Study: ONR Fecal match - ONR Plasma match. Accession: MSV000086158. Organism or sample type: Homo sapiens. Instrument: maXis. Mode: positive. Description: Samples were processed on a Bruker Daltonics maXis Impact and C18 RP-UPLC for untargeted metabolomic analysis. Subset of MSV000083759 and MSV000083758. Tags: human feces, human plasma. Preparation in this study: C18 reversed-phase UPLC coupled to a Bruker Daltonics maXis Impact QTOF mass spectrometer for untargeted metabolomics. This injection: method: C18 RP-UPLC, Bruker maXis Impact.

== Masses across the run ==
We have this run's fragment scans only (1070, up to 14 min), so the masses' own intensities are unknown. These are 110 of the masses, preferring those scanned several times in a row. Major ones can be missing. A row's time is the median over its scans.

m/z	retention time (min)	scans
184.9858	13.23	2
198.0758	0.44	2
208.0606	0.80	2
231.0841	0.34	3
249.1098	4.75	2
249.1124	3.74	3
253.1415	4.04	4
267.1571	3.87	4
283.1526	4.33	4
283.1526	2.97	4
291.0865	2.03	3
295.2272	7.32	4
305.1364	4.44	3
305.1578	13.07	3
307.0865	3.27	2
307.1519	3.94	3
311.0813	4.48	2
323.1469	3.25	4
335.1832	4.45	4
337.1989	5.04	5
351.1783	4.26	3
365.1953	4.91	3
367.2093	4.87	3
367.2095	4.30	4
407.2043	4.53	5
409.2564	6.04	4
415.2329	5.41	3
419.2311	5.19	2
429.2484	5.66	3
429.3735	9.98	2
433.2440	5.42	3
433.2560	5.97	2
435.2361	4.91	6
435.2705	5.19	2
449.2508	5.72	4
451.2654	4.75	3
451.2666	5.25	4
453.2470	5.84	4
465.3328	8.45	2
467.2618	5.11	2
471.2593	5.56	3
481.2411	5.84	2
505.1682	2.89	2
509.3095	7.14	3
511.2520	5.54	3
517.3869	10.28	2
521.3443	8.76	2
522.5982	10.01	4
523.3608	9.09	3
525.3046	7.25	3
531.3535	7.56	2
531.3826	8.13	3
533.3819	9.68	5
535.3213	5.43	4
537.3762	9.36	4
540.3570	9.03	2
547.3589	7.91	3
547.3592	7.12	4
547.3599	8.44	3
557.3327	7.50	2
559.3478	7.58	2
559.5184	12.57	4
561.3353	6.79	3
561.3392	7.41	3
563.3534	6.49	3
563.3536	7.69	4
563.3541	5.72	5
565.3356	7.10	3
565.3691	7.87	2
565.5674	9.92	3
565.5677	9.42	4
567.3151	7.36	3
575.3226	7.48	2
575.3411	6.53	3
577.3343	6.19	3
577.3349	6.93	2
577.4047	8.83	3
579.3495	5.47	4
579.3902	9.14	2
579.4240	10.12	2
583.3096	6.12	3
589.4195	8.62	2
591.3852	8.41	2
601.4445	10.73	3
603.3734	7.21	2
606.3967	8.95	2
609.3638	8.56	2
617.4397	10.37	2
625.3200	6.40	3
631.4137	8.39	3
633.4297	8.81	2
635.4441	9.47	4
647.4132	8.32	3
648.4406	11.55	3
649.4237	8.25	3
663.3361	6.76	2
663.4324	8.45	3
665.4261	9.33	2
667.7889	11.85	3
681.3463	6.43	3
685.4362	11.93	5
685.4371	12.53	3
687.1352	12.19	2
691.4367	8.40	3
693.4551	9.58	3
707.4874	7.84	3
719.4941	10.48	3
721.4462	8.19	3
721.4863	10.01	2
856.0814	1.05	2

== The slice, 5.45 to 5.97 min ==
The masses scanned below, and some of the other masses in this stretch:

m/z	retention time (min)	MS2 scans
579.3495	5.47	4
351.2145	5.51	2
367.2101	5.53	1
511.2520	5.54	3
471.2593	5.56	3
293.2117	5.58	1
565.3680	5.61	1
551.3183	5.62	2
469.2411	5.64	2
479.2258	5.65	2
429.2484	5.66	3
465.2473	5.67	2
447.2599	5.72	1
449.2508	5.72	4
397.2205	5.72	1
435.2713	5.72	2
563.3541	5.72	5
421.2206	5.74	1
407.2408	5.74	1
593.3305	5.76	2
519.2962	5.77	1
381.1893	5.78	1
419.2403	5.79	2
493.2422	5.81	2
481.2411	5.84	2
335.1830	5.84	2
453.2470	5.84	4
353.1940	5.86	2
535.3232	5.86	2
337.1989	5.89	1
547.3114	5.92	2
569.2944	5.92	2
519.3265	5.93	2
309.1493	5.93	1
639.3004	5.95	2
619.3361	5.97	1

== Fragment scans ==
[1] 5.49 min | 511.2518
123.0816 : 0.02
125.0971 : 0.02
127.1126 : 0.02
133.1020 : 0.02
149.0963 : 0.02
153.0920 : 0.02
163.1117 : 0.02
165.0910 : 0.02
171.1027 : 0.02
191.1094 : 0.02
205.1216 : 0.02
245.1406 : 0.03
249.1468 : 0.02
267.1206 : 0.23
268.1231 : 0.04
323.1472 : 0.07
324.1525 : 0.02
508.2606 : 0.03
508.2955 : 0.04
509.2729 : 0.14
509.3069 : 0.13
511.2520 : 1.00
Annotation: Ion formula probably C24H40NaO10+.

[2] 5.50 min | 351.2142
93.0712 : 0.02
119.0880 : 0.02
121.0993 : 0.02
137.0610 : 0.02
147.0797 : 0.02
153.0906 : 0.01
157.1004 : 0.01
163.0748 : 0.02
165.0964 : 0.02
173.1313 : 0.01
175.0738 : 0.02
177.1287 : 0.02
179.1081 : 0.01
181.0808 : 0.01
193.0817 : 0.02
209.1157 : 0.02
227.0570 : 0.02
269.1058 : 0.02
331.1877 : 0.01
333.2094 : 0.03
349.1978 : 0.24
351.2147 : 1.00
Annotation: Ion formula probably C18H32NaO5+.

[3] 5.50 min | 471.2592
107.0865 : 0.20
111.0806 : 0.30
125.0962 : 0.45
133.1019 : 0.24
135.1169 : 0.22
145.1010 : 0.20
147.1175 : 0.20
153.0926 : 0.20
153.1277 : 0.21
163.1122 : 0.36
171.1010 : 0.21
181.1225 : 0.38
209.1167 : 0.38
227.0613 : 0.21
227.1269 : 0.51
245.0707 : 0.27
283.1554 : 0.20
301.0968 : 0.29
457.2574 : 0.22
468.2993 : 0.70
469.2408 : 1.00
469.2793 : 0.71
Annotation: Ion formula probably C24H39O9+. This spectrum alone may not be enough to confirm it.

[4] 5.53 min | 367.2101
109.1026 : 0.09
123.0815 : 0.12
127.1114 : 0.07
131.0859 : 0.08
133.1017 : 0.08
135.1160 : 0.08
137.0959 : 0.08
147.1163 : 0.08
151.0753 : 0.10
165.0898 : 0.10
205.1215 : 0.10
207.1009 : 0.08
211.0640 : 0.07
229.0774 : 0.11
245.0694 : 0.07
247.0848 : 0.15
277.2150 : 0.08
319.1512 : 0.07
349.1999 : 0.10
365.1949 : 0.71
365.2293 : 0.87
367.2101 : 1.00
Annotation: Neutral losses: H2O to 349.1999. By mass alone: 137.0959 C9H13O+, 133.1017 C10H13+, 131.0859 C10H11+. Formula: undetermined. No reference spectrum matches.

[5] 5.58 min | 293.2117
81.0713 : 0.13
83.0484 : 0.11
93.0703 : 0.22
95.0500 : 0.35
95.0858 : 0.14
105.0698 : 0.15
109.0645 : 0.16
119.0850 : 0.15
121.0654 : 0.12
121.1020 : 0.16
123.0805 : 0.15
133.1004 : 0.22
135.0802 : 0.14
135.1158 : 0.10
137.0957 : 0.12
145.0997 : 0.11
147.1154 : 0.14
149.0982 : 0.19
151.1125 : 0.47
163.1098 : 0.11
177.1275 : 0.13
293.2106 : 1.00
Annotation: Composition C18H29O3+; not identified further.
Assigned peaks:
m/z 83.0484 C5H7O+
m/z 93.0703 C7H9+
m/z 95.0500 C6H7O+ loss of C12H22O2
m/z 95.0858 C7H11+ loss of C11H18O3
m/z 105.0698 C8H9+ loss of C10H20O3
m/z 109.0645 C7H9O+ loss of C11H20O2
m/z 119.0850 C9H11+ loss of C9H18O3
m/z 121.0654 C8H9O+ loss of C10H20O2
m/z 121.1020 C9H13+ loss of C9H16O3
m/z 123.0805 C8H11O+ loss of C10H18O2
m/z 135.0802 C9H11O+ loss of C9H18O2
m/z 137.0957 C9H13O+ loss of C9H16O2
m/z 151.1125 C10H15O+ loss of C8H14O2
m/z 177.1275 C12H17O+ loss of C6H12O2
m/z 293.2106 precursor

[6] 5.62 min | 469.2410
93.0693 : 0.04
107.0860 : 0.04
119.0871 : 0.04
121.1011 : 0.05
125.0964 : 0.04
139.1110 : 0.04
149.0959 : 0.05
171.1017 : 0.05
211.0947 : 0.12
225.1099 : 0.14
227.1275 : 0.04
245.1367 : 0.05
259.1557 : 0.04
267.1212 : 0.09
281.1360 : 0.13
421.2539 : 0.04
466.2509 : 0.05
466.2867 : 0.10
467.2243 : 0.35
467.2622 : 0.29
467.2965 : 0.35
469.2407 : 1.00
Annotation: Composition C22H38NaO9+; not identified further.

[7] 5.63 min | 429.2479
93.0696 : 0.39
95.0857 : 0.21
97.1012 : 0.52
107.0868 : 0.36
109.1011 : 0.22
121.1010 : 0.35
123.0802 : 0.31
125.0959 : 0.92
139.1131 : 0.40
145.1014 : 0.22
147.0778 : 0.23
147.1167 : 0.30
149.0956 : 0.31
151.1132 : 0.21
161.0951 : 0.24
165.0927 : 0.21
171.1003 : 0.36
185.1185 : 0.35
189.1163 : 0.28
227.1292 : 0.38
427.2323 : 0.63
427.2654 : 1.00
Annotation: Likely formula C22H36O8 ([M+H]+, ion C22H37O8+). A better scan would help confirm this.
Assigned peaks:
m/z 93.0696 C7H9+
m/z 95.0857 C7H11+
m/z 97.1012 C7H13+
m/z 109.1011 C8H13+
m/z 121.1010 C9H13+
m/z 123.0802 C8H11O+
m/z 145.1014 C11H13+
m/z 147.1167 C11H15+
m/z 149.0956 C10H13O+
m/z 185.1185 C10H17O3+

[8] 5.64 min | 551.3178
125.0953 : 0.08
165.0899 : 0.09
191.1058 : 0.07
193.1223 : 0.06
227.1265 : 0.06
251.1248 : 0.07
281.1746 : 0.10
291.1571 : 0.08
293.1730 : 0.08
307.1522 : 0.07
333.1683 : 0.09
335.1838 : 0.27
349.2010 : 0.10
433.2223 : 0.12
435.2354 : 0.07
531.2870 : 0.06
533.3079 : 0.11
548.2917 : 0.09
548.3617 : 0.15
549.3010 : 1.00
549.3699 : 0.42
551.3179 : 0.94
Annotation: Ion formula probably C28H48NaO9+.

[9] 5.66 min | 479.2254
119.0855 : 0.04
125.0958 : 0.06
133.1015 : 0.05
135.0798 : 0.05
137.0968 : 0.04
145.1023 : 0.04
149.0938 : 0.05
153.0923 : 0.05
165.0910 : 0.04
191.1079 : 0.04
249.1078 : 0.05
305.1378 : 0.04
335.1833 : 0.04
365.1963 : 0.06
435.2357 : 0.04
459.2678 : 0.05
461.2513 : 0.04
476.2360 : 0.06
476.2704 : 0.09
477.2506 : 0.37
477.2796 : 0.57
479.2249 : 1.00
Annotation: By mass alone: 133.1015 C10H13+, 119.0855 C9H11+. Formula: undetermined. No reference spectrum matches.

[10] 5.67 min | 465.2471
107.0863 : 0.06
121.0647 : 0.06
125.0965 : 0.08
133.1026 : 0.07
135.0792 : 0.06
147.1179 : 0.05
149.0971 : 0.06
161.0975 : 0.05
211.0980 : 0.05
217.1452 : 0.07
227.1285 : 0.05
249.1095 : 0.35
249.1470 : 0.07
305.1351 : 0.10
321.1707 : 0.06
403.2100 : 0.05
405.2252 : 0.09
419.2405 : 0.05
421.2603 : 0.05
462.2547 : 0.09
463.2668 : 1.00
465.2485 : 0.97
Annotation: By mass alone: 121.0647 C8H9O+. Formula: undetermined. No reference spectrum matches.

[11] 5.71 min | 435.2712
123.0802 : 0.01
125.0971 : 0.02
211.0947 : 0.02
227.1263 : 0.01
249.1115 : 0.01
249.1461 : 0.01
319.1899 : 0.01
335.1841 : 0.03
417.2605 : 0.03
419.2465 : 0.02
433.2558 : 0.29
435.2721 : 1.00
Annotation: Formula: undetermined. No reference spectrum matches.

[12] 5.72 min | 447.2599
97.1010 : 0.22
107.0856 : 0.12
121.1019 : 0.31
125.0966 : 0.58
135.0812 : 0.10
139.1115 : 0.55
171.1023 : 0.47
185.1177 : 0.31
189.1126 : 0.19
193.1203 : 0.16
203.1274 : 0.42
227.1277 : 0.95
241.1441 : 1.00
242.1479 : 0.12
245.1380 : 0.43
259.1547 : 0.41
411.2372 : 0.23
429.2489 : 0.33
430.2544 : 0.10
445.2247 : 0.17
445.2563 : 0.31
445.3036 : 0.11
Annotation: Ion formula probably C22H39O9+.
Assigned peaks:
m/z 97.1010 C7H13+
m/z 107.0856 C8H11+
m/z 121.1019 C9H13+
m/z 135.0812 C9H11O+
m/z 139.1115 C9H15O+
m/z 171.1023 C9H15O3+
m/z 185.1177 C10H17O3+
m/z 189.1126 C9H17O4+
m/z 203.1274 C10H19O4+
m/z 227.1277 C12H19O4+
m/z 241.1441 C13H21O4+
m/z 245.1380 C12H21O5+
m/z 259.1547 C13H23O5+ loss of C9H16O4
m/z 411.2372 C22H35O7+ loss of 2 H2O
m/z 429.2489 C22H37O8+ loss of H2O

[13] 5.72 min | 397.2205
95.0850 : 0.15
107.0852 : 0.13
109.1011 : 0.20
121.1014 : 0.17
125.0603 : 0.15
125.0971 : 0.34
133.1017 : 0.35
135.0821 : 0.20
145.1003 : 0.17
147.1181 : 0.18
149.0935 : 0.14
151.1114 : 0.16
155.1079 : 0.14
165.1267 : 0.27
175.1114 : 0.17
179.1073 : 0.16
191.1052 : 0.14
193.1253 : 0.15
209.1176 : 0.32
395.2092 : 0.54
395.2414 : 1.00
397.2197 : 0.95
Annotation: By mass alone: 133.1017 C10H13+, 125.0603 C7H9O2+, 121.1014 C9H13+, 109.1011 C8H13+, 107.0852 C8H11+. Formula: undetermined. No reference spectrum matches.

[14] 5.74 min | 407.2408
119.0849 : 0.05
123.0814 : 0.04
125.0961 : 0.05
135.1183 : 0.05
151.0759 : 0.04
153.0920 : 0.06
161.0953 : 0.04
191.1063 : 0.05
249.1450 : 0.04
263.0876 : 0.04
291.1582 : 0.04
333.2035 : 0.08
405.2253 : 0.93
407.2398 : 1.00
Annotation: Likely formula C21H36O6 ([M+Na]+, ion C21H36NaO6+).

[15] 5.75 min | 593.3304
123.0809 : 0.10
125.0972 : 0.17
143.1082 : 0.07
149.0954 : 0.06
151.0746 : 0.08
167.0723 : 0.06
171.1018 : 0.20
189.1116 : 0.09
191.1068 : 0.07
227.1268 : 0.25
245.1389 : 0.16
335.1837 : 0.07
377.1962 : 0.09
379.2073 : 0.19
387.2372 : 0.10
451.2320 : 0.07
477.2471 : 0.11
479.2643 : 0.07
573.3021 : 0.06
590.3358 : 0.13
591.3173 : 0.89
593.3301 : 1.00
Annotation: Ion formula probably C32H49O10+. This ion alone may not settle the call.

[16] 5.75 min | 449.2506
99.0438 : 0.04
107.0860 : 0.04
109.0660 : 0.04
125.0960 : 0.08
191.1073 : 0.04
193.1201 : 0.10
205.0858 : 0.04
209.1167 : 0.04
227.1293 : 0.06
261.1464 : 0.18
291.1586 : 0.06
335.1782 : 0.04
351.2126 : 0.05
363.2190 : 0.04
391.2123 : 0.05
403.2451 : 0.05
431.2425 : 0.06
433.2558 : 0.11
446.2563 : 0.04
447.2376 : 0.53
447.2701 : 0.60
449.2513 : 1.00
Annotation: By mass alone: 107.0860 C8H11+, 99.0438 C5H7O2+. Formula: undetermined. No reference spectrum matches.

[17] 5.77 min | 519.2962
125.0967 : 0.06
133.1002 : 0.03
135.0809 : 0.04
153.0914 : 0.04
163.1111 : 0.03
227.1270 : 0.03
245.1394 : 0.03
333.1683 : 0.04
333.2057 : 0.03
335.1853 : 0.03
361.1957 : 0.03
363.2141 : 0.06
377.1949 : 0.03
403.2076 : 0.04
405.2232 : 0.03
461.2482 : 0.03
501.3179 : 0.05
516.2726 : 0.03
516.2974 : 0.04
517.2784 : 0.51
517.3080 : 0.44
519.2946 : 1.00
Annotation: By mass alone: 153.0914 C9H13O2+, 135.0809 C9H11O+. Formula: undetermined. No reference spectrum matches.

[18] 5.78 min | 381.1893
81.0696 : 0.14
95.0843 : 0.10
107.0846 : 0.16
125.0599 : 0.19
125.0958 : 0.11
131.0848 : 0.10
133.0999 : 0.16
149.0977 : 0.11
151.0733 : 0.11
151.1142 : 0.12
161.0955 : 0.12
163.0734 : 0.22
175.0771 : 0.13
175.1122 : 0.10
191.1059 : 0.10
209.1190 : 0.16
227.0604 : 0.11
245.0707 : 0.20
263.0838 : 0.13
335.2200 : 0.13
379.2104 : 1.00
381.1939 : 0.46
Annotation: By mass alone: 125.0599 C7H9O2+, 81.0696 C6H9+. Formula: undetermined. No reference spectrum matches.

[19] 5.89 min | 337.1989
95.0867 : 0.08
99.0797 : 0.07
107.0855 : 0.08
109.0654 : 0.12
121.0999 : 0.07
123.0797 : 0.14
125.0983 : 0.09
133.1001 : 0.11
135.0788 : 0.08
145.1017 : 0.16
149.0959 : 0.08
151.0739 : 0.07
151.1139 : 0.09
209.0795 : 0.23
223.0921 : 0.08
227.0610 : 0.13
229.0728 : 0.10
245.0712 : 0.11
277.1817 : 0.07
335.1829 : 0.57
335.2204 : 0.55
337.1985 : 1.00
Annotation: Ion formula probably C17H30NaO5+.

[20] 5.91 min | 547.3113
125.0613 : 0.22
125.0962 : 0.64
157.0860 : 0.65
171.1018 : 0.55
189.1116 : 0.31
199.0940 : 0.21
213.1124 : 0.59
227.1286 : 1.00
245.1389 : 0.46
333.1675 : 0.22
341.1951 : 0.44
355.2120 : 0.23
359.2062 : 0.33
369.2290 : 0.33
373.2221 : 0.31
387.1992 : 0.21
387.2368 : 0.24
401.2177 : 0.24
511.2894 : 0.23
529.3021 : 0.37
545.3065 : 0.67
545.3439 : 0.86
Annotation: Neutral losses: H2O to 529.3021. By mass alone: 171.1018 C9H15O3+, 157.0860 C8H13O3+. Formula: undetermined. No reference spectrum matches.

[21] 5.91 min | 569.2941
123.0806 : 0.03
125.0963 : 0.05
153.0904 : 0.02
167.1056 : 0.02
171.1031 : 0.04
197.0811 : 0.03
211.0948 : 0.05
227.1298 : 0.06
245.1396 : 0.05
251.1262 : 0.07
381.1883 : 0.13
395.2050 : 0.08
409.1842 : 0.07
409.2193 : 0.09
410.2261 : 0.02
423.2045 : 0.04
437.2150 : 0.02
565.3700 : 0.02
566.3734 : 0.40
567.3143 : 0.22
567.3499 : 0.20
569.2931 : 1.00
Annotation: By mass alone: 123.0806 C8H11O+. Formula: undetermined. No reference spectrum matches.

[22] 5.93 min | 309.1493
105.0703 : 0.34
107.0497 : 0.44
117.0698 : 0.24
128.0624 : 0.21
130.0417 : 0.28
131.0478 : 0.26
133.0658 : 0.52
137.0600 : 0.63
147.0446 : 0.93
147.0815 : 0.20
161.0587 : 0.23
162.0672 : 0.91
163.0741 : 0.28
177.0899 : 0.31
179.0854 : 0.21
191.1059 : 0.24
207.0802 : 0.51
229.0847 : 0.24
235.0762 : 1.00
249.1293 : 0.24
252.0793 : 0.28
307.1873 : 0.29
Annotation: Composition C20H21O3+; not identified further.
Assigned peaks:
m/z 105.0703 C8H9+
m/z 107.0497 C7H7O+
m/z 117.0698 C9H9+ loss of C11H12O3
m/z 128.0624 C10H8+•
m/z 130.0417 C9H6O+•
m/z 133.0658 C9H9O+ loss of C11H12O2
m/z 137.0600 C8H9O2+ loss of C12H12O
m/z 147.0446 C9H7O2+ loss of C11H14O
m/z 147.0815 C10H11O+ loss of C10H10O2
m/z 162.0672 C10H10O2+•
m/z 179.0854 C14H11+ loss of C6H10O3
m/z 207.0802 C15H11O+ loss of C5H10O2
m/z 235.0762 C16H11O2+ loss of C4H10O
m/z 252.0793 C16H12O3+•

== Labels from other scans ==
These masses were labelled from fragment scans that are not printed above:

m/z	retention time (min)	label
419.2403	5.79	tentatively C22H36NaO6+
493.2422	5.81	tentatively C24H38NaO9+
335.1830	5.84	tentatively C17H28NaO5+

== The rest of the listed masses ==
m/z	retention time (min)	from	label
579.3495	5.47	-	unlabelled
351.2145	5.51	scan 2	tentatively C18H32NaO5+
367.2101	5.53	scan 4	unlabelled
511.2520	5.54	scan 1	tentatively C24H40NaO10+
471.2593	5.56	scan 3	tentatively C24H39O9+
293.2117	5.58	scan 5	C18H29O3+
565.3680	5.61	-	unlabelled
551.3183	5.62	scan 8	tentatively C28H48NaO9+
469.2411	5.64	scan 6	probably C22H38NaO9+
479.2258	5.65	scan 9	unlabelled
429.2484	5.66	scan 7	probably C22H36O8 [M+H]+
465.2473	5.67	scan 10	unlabelled
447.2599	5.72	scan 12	tentatively C22H39O9+
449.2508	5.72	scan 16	unlabelled
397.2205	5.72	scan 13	unlabelled
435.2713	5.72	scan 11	unlabelled
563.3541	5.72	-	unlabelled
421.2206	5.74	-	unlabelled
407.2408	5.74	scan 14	probably C21H36O6 [M+Na]+
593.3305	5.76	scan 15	tentatively C32H49O10+
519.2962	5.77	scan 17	unlabelled
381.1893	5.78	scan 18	unlabelled
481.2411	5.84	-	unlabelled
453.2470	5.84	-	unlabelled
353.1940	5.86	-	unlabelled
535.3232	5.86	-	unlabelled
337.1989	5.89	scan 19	tentatively C17H30NaO5+
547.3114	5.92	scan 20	unlabelled
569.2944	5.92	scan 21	unlabelled
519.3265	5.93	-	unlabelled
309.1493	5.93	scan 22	C20H21O3+
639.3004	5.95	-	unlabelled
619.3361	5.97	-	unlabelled